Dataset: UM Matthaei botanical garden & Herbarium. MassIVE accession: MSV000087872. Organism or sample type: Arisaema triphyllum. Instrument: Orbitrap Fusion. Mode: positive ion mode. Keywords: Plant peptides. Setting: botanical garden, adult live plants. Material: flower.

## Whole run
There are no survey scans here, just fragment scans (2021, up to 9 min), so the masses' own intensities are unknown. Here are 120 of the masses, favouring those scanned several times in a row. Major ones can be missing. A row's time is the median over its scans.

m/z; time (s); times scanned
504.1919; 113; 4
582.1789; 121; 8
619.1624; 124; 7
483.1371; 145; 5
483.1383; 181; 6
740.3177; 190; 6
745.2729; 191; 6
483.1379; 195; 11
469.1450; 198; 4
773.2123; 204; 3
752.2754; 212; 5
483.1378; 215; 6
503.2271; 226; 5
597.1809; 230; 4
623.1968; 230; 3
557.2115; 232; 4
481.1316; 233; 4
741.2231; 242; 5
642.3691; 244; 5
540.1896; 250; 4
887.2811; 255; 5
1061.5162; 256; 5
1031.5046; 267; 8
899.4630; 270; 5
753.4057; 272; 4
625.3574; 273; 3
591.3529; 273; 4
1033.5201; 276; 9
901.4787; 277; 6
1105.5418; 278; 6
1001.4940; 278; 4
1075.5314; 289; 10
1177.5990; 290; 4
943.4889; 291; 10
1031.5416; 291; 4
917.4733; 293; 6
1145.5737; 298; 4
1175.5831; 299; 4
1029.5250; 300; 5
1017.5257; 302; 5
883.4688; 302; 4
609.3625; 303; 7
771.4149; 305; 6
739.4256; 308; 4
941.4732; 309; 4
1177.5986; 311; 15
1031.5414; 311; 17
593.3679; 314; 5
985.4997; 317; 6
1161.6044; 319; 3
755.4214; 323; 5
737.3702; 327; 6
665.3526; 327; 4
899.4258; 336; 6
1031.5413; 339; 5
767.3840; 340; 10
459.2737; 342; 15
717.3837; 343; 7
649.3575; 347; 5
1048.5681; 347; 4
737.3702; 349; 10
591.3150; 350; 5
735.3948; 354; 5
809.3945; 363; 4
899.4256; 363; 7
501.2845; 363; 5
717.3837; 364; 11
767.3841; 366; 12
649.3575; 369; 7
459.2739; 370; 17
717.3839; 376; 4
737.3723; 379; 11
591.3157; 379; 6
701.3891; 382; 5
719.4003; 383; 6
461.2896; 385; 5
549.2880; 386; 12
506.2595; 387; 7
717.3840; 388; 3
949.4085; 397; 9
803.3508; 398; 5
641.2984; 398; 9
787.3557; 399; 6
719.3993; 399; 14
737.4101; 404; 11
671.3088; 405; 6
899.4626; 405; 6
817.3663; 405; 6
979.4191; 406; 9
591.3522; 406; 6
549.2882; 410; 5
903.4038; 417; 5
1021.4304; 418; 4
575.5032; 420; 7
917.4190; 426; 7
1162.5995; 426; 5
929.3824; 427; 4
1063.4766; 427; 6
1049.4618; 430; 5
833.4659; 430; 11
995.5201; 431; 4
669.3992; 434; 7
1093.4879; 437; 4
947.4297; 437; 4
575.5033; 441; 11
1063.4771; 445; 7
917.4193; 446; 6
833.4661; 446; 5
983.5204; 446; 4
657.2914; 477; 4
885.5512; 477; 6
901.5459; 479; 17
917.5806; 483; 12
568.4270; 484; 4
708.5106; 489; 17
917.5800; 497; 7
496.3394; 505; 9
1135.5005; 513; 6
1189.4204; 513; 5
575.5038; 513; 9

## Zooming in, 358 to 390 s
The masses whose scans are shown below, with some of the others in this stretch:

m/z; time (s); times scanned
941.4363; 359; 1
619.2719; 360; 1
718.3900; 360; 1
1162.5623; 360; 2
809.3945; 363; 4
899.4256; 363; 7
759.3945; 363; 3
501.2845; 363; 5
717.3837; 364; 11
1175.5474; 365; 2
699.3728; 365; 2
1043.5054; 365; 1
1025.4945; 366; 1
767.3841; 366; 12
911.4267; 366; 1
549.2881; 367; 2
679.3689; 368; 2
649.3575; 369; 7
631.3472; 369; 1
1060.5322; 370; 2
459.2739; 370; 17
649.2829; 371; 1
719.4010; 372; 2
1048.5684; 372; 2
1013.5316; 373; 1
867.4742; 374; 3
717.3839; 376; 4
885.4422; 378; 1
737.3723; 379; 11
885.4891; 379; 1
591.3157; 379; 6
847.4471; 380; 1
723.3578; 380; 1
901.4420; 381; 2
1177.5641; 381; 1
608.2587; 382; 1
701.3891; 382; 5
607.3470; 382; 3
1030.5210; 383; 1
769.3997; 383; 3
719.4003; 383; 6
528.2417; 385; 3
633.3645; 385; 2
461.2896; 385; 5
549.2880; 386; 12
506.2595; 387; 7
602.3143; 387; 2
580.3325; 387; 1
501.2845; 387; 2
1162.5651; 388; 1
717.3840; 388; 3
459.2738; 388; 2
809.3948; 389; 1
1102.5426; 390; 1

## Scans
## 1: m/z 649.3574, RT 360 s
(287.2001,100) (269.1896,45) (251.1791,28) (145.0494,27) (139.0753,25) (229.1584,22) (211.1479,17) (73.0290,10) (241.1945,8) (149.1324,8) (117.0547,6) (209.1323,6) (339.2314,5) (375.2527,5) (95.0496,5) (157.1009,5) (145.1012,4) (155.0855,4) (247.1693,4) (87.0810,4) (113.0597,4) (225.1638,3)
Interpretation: Ion formula probably C35H53O11+. Estimated probability 0.81.
Assigned peaks: 375.2527 C23H35O4+; 339.2314 C23H31O2+; 241.1945 C18H25+; 229.1584 C16H21O+; 211.1479 C16H19+; 209.1323 C16H17+; 157.1009 C12H13+; 155.0855 C12H11+; 149.1324 C11H17+; 145.1012 C11H13+; 139.0753 C8H11O2+; 117.0547 C5H9O3+; 95.0496 C6H7O+; 73.0290 C3H5O2+

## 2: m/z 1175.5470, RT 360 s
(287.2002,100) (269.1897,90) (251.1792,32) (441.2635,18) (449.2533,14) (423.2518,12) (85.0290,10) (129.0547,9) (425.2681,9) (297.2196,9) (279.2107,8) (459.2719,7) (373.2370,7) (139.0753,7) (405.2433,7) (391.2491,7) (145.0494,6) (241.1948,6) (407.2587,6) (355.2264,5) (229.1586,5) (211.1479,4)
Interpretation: Ion formula probably C54H88NaO26+. This ion alone may not settle the call. Estimated probability 0.78.
Assigned peaks: 459.2719 C25H40NaO6+; 449.2533 C25H37O7+; 441.2635 C27H37O5+; 425.2681 C27H37O4+; 407.2587 C27H35O3+; 405.2433 C27H33O3+; 391.2491 C23H35O5+; 373.2370 C23H33O4+; 355.2264 C23H31O3+; 297.2196 C19H30NaO+; 279.2107 C21H27+; 241.1948 C18H25+; 229.1586 C16H21O+; 211.1479 C16H19+; 139.0753 C8H11O2+; 85.0290 C4H5O2+

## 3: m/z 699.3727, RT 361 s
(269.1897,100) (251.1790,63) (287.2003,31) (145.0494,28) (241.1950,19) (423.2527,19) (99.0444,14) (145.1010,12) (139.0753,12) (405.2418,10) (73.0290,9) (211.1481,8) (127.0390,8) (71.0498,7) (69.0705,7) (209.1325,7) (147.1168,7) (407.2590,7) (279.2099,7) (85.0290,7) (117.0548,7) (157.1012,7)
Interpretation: Ion formula probably C39H55O11+. Estimated probability 0.63.
Assigned peaks: 423.2527 C27H35O4+; 407.2590 C27H35O3+; 405.2418 C27H33O3+; 279.2099 C21H27+; 241.1950 C18H25+; 211.1481 C16H19+; 209.1325 C16H17+; 157.1012 C12H13+; 147.1168 C11H15+; 145.1010 C11H13+; 139.0753 C8H11O2+; 117.0548 C5H9O3+; 99.0444 C5H7O2+; 85.0290 C4H5O2+; 73.0290 C3H5O2+; 71.0498 C4H7O+; 69.0705 C5H9+

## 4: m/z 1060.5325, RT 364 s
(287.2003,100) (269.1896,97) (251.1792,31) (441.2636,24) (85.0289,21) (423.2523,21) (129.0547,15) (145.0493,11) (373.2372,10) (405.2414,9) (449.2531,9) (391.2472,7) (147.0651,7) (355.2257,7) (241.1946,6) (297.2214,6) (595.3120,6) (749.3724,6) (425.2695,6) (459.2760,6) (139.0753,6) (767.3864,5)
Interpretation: Ion formula probably C51H82NO22+. Estimated probability 0.51.
Assigned peaks: 767.3864 C39H59O15+; 749.3724 C39H57O14+; 595.3120 C31H47O11+; 449.2531 C25H37O7+; 441.2636 C27H37O5+; 425.2695 C27H37O4+; 423.2523 C27H35O4+; 405.2414 C27H33O3+; 391.2472 C23H35O5+; 373.2372 C23H33O4+; 355.2257 C23H31O3+; 297.2214 C21H29O+; 241.1946 C18H25+; 147.0651 C6H11O4+; 139.0753 C8H11O2+; 85.0289 C4H5O2+

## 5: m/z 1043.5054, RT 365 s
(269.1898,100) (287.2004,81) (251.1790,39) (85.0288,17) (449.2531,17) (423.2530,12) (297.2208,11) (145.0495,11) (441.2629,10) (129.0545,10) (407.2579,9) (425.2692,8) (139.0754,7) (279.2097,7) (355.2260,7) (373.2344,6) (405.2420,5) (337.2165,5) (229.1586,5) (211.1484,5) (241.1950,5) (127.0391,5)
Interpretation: Ion formula probably C51H79O22+. Estimated probability 0.83.
Assigned peaks: 449.2531 C25H37O7+; 441.2629 C27H37O5+; 425.2692 C27H37O4+; 423.2530 C27H35O4+; 407.2579 C27H35O3+; 405.2420 C27H33O3+; 355.2260 C23H31O3+; 337.2165 C23H29O2+; 297.2208 C21H29O+; 241.1950 C18H25+; 229.1586 C16H21O+; 211.1484 C16H19+; 139.0754 C8H11O2+; 85.0288 C4H5O2+

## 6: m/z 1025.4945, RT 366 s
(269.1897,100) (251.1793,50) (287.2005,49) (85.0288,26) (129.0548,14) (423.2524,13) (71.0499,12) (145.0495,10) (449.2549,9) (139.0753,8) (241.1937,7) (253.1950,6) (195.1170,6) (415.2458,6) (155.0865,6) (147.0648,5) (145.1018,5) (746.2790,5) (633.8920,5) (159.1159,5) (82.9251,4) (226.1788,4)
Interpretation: Ion formula probably C51H77O21+. This ion alone may not settle the call. Estimated probability 0.78.
Assigned peaks: 423.2524 C27H35O4+; 253.1950 C19H25+; 195.1170 C15H15+; 159.1159 C12H15+; 155.0865 C12H11+; 147.0648 C6H11O4+; 145.1018 C11H13+; 139.0753 C8H11O2+; 85.0288 C4H5O2+; 71.0499 C4H7O+

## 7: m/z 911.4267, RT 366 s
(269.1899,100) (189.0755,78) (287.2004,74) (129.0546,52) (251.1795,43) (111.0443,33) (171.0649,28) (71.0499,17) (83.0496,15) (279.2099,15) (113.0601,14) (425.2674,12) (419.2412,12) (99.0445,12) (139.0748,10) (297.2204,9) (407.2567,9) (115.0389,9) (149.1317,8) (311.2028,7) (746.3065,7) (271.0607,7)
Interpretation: Fragments with one fitting formula: 115.0389 C5H7O3+, 113.0601 C6H9O2+, 111.0443 C6H7O2+, 99.0445 C5H7O2+, 83.0496 C5H7O+.

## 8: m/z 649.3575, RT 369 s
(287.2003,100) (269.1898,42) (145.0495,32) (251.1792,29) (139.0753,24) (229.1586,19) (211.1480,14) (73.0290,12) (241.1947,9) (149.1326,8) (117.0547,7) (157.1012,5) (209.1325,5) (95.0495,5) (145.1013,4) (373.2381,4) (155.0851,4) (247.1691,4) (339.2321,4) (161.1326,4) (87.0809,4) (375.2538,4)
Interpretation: Ion formula probably C35H53O11+. Estimated probability 0.81.
Assigned peaks: 373.2381 C23H33O4+; 339.2321 C23H31O2+; 247.1691 C16H23O2+; 241.1947 C18H25+; 229.1586 C16H21O+; 211.1480 C16H19+; 209.1325 C16H17+; 161.1326 C12H17+; 157.1012 C12H13+; 155.0851 C12H11+; 149.1326 C11H17+; 145.1013 C11H13+; 139.0753 C8H11O2+; 117.0547 C5H9O3+; 95.0495 C6H7O+; 73.0290 C3H5O2+

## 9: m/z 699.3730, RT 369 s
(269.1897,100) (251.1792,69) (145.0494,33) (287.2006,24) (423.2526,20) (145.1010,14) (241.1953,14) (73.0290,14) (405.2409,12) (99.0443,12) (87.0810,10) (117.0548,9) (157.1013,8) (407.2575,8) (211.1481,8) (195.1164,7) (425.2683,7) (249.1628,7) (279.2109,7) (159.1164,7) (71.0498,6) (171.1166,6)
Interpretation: Ion formula probably C39H55O11+. Estimated probability 0.63.
Assigned peaks: 425.2683 C27H37O4+; 423.2526 C27H35O4+; 407.2575 C27H35O3+; 279.2109 C21H27+; 249.1628 C19H21+; 241.1953 C18H25+; 211.1481 C16H19+; 195.1164 C15H15+; 171.1166 C13H15+; 159.1164 C12H15+; 157.1013 C12H13+; 145.1010 C11H13+; 117.0548 C5H9O3+; 99.0443 C5H7O2+; 87.0810 C5H11O+; 73.0290 C3H5O2+; 71.0498 C4H7O+

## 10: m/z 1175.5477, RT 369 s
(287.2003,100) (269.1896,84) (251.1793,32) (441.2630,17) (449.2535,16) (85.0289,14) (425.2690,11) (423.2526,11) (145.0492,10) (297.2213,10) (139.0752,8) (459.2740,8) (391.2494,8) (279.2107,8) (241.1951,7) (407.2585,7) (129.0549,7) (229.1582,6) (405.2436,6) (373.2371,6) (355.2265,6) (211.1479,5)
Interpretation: Ion formula probably C54H88NaO26+. This ion alone may not settle the call. Estimated probability 0.68.
Assigned peaks: 459.2740 C27H39O6+; 449.2535 C25H37O7+; 441.2630 C27H37O5+; 425.2690 C27H37O4+; 423.2526 C27H35O4+; 407.2585 C27H35O3+; 405.2436 C27H33O3+; 373.2371 C23H33O4+; 355.2265 C23H31O3+; 297.2213 C21H29O+; 279.2107 C21H27+; 241.1951 C18H25+; 229.1582 C16H21O+; 211.1479 C16H19+; 139.0752 C8H11O2+; 85.0289 C4H5O2+

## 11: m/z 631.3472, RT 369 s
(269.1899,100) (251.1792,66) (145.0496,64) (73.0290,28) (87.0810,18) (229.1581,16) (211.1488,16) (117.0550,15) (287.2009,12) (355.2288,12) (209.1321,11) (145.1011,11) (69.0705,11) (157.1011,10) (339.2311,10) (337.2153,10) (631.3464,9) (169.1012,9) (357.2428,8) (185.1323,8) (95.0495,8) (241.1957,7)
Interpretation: Ion formula probably C35H51O10+. This ion alone may not settle the call. Estimated probability 0.79.
Assigned peaks: 631.3464 C35H51O10+ (precursor); 357.2428 C23H33O3+; 339.2311 C23H31O2+; 337.2153 C23H29O2+; 241.1957 C18H25+; 229.1581 C16H21O+; 211.1488 C16H19+; 209.1321 C16H17+; 185.1323 C14H17+; 169.1012 C13H13+; 157.1011 C12H13+; 145.1011 C11H13+; 117.0550 C5H9O3+; 95.0495 C6H7O+; 87.0810 C5H11O+; 73.0290 C3H5O2+; 69.0705 C5H9+

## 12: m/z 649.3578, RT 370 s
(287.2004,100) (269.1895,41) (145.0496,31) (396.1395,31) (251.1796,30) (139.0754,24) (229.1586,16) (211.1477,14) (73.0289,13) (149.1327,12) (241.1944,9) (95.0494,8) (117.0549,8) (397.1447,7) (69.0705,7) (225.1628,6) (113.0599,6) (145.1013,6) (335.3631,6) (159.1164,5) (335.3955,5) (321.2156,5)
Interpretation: Ion formula probably C35H53O11+. Estimated probability 0.81.
Assigned peaks: 241.1944 C18H25+; 229.1586 C16H21O+; 225.1628 C17H21+; 211.1477 C16H19+; 159.1164 C12H15+; 149.1327 C11H17+; 145.1013 C11H13+; 139.0754 C8H11O2+; 117.0549 C5H9O3+; 113.0599 C6H9O2+; 95.0494 C6H7O+; 73.0289 C3H5O2+; 69.0705 C5H9+

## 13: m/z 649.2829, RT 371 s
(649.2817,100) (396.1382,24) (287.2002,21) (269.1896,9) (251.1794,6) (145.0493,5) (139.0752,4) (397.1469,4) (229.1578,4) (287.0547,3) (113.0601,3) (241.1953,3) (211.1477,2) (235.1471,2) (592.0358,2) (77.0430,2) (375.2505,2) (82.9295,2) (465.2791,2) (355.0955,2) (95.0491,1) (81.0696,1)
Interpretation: Ion C31H46NaO13+, likely [M+Na]+ of C31H46O13; structure open. This ion alone may not settle the call. Estimated probability 0.83.
Assigned peaks: 649.2817 C31H46NaO13+ (precursor); 397.1469 C17H26NaO9+; 396.1382 C17H25NaO9+•; 375.2505 C21H36NaO4+; 355.0955 C23H15O4+; 287.0547 C15H11O6+; 241.1953 C18H25+; 229.1578 C16H21O+; 211.1477 C16H19+; 139.0752 C8H11O2+; 113.0601 C6H9O2+; 95.0491 C6H7O+; 81.0696 C6H9+

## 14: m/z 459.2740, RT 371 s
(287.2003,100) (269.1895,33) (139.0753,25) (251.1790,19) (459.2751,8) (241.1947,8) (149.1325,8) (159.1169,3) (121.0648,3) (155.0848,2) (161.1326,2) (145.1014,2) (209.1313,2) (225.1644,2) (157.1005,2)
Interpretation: Ion C27H39O6+, likely [M+H]+ of C27H38O6; structure open. Estimated probability 0.86. Class: Steroids and steroid derivatives.
Assigned peaks: 459.2751 C27H39O6+ (precursor); 241.1947 C18H25+; 149.1325 C11H17+; 139.0753 C8H11O2+

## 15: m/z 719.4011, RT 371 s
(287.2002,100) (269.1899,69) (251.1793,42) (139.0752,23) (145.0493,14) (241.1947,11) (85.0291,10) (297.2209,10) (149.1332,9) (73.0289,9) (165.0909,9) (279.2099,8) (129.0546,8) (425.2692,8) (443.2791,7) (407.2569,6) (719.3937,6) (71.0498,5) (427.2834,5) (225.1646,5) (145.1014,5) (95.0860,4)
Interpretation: Candidate ion formulas, none certain: C39H59O12+, score 0.16.

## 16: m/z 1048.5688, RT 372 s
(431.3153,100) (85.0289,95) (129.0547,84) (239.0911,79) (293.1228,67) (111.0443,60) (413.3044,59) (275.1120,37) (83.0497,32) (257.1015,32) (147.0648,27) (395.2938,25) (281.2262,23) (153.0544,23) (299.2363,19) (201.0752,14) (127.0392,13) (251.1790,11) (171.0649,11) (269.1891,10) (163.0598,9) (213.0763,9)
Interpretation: [M+NH4]+ of C51H82O21; probably Chonglou Saponin VII, CC1CCC2(OC1)OC1CC3C4CC=C5CC(OC6OC(CO)C(OC7OC(C)C(OC8OC(C)C(O)C(O)C8O)C(O)C7O)C(O)C6OC6OC(C)C(O)C(O)C6O)CCC5(C)C4CCC3(C)C1(O)C2C or a near isomer. Estimated probability 0.83. Class: Steroids and steroid derivatives.
Assigned peaks: 431.3153 C27H43O4+; 413.3044 C27H41O3+; 395.2938 C27H39O2+; 299.2363 C21H31O+; 293.1228 C12H21O8+; 281.2262 C21H29+; 275.1120 C12H19O7+; 257.1015 C12H17O6+; 239.0911 C12H15O5+; 213.0763 C10H13O5+; 201.0752 C9H13O5+; 171.0649 C8H11O4+; 163.0598 C6H11O5+; 153.0544 C8H9O3+; 147.0648 C6H11O4+; 111.0443 C6H7O2+; 85.0289 C4H5O2+; 83.0497 C5H7O+

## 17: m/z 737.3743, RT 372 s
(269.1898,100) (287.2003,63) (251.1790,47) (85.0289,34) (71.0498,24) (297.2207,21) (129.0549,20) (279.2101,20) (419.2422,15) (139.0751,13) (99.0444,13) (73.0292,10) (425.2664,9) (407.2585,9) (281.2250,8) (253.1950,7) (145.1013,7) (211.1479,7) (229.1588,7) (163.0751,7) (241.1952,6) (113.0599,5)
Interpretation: Candidate ion formulas, none certain: C38H57O14+, score 0.59. The first would be C38H56O14 as [M+H]+. Assuming C38H57O14+: assigned product ions: 419.2422 C24H35O6+, 407.2585 C27H35O3+, 297.2207 C21H29O+, 279.2101 C21H27+, 253.1950 C19H25+, 241.1952 C18H25+, 229.1588 C16H21O+, 211.1479 C16H19+, 163.0751 C10H11O2+, 145.1013 C11H13+, 139.0751 C8H11O2+, 113.0599 C6H9O2+, 99.0444 C5H7O2+, 85.0289 C4H5O2+, 73.0292 C3H5O2+, 71.0498 C4H7O+.

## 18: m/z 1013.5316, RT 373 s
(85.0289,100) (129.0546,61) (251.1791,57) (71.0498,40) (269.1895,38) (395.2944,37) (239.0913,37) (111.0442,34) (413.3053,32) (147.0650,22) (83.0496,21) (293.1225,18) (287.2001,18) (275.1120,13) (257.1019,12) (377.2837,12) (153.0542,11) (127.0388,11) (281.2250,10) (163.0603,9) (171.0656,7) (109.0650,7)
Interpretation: Comes out with scan 16, and the two masses fit one molecule, C51H82O21, as [M+NH4]+ there and [M+H-H2O]+ here. Going by this scan only: Tentatively CC1CCC2(OC1)OC1CC3C4CC=C5CC(OC6OC(CO)C(O)C(O)C6OC6OC(C)C(OC7OC(C)C(OC8OC(C)C(O)C(O)C8O)C(O)C7O)C(O)C6O)CCC5(C)C4CCC3(C)C1(O)C2C or a related isomer (C51H82O21, [M+H-H2O]+). Estimated probability 0.52. Class: Steroids and steroid derivatives.
Assigned peaks: 413.3053 C27H41O3+; 395.2944 C27H39O2+; 377.2837 C27H37O+; 293.1225 C12H21O8+; 275.1120 C12H19O7+; 257.1019 C12H17O6+; 239.0913 C12H15O5+; 171.0656 C8H11O4+; 163.0603 C6H11O5+; 153.0542 C8H9O3+; 147.0650 C6H11O4+; 111.0442 C6H7O2+; 109.0650 C7H9O+; 85.0289 C4H5O2+; 83.0496 C5H7O+; 71.0498 C4H7O+

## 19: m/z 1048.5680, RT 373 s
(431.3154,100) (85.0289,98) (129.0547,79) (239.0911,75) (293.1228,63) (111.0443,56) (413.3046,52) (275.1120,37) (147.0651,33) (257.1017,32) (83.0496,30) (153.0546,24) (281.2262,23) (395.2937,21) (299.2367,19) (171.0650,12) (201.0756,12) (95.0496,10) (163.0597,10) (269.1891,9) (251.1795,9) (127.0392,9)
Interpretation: [M+NH4]+ of C51H82O21; probably Chonglou Saponin VII, CC1CCC2(OC1)OC1CC3C4CC=C5CC(OC6OC(CO)C(OC7OC(C)C(OC8OC(C)C(O)C(O)C8O)C(O)C7O)C(O)C6OC6OC(C)C(O)C(O)C6O)CCC5(C)C4CCC3(C)C1(O)C2C or a near isomer. Estimated probability 0.83. Class: Steroids and steroid derivatives.
Assigned peaks: 431.3154 C27H43O4+; 413.3046 C27H41O3+; 395.2937 C27H39O2+; 299.2367 C21H31O+; 293.1228 C12H21O8+; 281.2262 C21H29+; 275.1120 C12H19O7+; 257.1017 C12H17O6+; 239.0911 C12H15O5+; 201.0756 C9H13O5+; 171.0650 C8H11O4+; 163.0597 C6H11O5+; 153.0546 C8H9O3+; 147.0651 C6H11O4+; 111.0443 C6H7O2+; 95.0496 C6H7O+; 85.0289 C4H5O2+; 83.0496 C5H7O+

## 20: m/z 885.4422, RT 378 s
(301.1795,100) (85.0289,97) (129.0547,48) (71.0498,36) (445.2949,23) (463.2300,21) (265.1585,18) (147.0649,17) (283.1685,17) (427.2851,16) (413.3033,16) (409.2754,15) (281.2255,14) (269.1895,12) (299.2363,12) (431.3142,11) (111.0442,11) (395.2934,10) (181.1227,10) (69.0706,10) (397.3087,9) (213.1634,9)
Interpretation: Fragments with one fitting formula: 147.0649 C6H11O4+, 111.0442 C6H7O2+, 85.0289 C4H5O2+.

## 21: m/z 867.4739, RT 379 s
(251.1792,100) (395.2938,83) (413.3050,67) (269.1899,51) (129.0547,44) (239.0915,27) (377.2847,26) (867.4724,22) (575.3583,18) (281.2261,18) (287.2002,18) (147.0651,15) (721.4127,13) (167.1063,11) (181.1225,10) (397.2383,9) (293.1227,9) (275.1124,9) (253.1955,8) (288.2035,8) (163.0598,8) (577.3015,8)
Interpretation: Ion formula probably C45H71O16+. Estimated probability 0.63. Class: Steroids and steroid derivatives.
Assigned peaks: 867.4724 C45H71O16+ (precursor); 577.3015 C31H45O10+; 575.3583 C33H51O8+; 413.3050 C27H41O3+; 397.2383 C25H33O4+; 395.2938 C27H39O2+; 377.2847 C27H37O+; 293.1227 C12H21O8+; 281.2261 C21H29+; 275.1124 C12H19O7+; 253.1955 C19H25+; 239.0915 C12H15O5+; 181.1225 C11H17O2+; 167.1063 C10H15O2+; 163.0598 C6H11O5+; 147.0651 C6H11O4+

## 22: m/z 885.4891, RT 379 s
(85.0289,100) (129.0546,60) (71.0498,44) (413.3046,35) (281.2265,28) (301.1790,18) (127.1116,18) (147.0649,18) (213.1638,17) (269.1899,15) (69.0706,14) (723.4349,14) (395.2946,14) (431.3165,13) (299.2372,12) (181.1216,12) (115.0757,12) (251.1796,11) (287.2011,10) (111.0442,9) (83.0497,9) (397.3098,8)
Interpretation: Fragments with one fitting formula: 147.0649 C6H11O4+, 127.1116 C8H15O+, 115.0757 C6H11O2+, 111.0442 C6H7O2+, 85.0289 C4H5O2+.

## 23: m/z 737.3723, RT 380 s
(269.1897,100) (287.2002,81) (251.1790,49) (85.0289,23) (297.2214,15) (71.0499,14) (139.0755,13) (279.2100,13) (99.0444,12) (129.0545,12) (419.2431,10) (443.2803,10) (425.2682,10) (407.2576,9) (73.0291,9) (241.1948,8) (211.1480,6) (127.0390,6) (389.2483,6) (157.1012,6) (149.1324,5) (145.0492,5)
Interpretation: Candidate ion formulas, none certain: C38H57O14+, score 0.26. Fragments with one fitting formula: 157.1012 C12H13+, 149.1324 C11H17+, 139.0755 C8H11O2+, 99.0444 C5H7O2+, 85.0289 C4H5O2+.

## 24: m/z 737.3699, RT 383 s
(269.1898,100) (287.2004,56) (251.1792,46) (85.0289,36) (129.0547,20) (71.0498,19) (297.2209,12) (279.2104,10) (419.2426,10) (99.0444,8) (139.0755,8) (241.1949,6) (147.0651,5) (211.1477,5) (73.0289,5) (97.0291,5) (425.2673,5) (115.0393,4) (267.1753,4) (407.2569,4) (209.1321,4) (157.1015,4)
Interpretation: Ion formula probably C36H58NaO14+. This ion alone may not settle the call. Estimated probability 0.51.
Assigned peaks: 425.2673 C25H38NaO4+; 419.2426 C24H35O6+; 407.2569 C25H36NaO3+; 297.2209 C21H29O+; 279.2104 C21H27+; 267.1753 C19H23O+; 241.1949 C18H25+; 211.1477 C16H19+; 209.1321 C16H17+; 147.0651 C6H11O4+; 139.0755 C8H11O2+; 115.0393 C5H7O3+; 99.0444 C5H7O2+; 97.0291 C5H5O2+; 85.0289 C4H5O2+; 73.0289 C3H5O2+; 71.0498 C4H7O+

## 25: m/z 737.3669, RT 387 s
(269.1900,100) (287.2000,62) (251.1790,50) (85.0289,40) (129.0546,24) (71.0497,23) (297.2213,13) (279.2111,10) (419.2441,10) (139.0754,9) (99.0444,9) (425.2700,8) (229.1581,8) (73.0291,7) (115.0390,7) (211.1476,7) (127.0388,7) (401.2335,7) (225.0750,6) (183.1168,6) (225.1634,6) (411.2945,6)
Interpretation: Candidate ion formulas, none certain: C45H53O9+, score 0.45. Fragments with one fitting formula: 139.0754 C8H11O2+, 115.0390 C5H7O3+, 99.0444 C5H7O2+, 85.0289 C4H5O2+, 71.0497 C4H7O+.

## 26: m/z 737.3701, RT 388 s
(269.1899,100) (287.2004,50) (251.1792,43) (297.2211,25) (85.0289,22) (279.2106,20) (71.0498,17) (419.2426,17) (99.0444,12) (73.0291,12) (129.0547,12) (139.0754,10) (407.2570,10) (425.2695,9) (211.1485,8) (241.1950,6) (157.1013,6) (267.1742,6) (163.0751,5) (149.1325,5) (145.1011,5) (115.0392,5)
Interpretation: Ion formula probably C36H58NaO14+. This ion alone may not settle the call. Estimated probability 0.67.
Assigned peaks: 425.2695 C27H37O4+; 419.2426 C24H35O6+; 297.2211 C21H29O+; 279.2106 C21H27+; 267.1742 C19H23O+; 241.1950 C18H25+; 211.1485 C16H19+; 163.0751 C10H11O2+; 157.1013 C12H13+; 149.1325 C11H17+; 145.1011 C11H13+; 139.0754 C8H11O2+; 115.0392 C5H7O3+; 99.0444 C5H7O2+; 85.0289 C4H5O2+; 73.0291 C3H5O2+; 71.0498 C4H7O+

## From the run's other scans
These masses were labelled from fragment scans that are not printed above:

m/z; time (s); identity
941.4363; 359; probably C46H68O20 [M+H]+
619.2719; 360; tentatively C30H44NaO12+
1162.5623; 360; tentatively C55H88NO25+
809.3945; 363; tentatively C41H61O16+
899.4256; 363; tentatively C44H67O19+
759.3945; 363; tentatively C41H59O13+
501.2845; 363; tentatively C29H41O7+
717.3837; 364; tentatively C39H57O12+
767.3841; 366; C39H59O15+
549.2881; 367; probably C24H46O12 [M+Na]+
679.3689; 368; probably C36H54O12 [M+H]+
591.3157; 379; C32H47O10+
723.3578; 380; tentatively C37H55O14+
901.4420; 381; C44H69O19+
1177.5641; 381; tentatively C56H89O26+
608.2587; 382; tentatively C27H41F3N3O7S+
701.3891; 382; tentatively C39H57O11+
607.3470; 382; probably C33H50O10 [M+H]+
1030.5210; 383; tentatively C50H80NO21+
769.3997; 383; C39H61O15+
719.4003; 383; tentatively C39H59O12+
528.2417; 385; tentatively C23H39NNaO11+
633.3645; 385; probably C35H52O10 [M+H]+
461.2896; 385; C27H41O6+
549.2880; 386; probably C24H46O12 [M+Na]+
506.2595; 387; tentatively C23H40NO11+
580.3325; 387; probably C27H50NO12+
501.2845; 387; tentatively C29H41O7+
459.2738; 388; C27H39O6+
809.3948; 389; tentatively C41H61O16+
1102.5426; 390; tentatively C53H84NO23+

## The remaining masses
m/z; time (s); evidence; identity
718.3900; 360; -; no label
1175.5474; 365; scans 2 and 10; tentatively C54H88NaO26+
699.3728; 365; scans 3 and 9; tentatively C39H55O11+
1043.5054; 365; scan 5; tentatively C51H79O22+
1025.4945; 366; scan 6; tentatively C51H77O21+
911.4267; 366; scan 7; no label
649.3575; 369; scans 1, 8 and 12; tentatively C35H53O11+
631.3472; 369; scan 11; tentatively C35H51O10+
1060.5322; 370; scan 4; tentatively C51H82NO22+
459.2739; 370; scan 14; probably C27H38O6 [M+H]+
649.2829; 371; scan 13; probably C31H46O13 [M+Na]+
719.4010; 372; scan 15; no label
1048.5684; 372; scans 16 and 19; likely Chonglou Saponin VII or an isomer, C51H82O21 [M+NH4]+
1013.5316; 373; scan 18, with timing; tentatively CC1CCC2(OC1)OC1CC3C4CC=C5CC(OC6OC(CO)C(O)C(O)C6OC6OC(C)C(OC7OC(C)C(OC8OC(C)C(O)C(O)C8O)C(O)C7O)C(O)C6O)CCC5(C)C4CCC3(C)C1(O)C2C or an isomer, C51H82O21 [M+H-H2O]+, though it may just be [M+H-H2O]+ of the molecule that gives 1048.5684 (likely Chonglou Saponin VII or an isomer)
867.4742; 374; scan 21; tentatively C45H71O16+
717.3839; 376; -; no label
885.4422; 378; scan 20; no label
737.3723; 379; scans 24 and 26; tentatively C36H58NaO14+
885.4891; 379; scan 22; no label
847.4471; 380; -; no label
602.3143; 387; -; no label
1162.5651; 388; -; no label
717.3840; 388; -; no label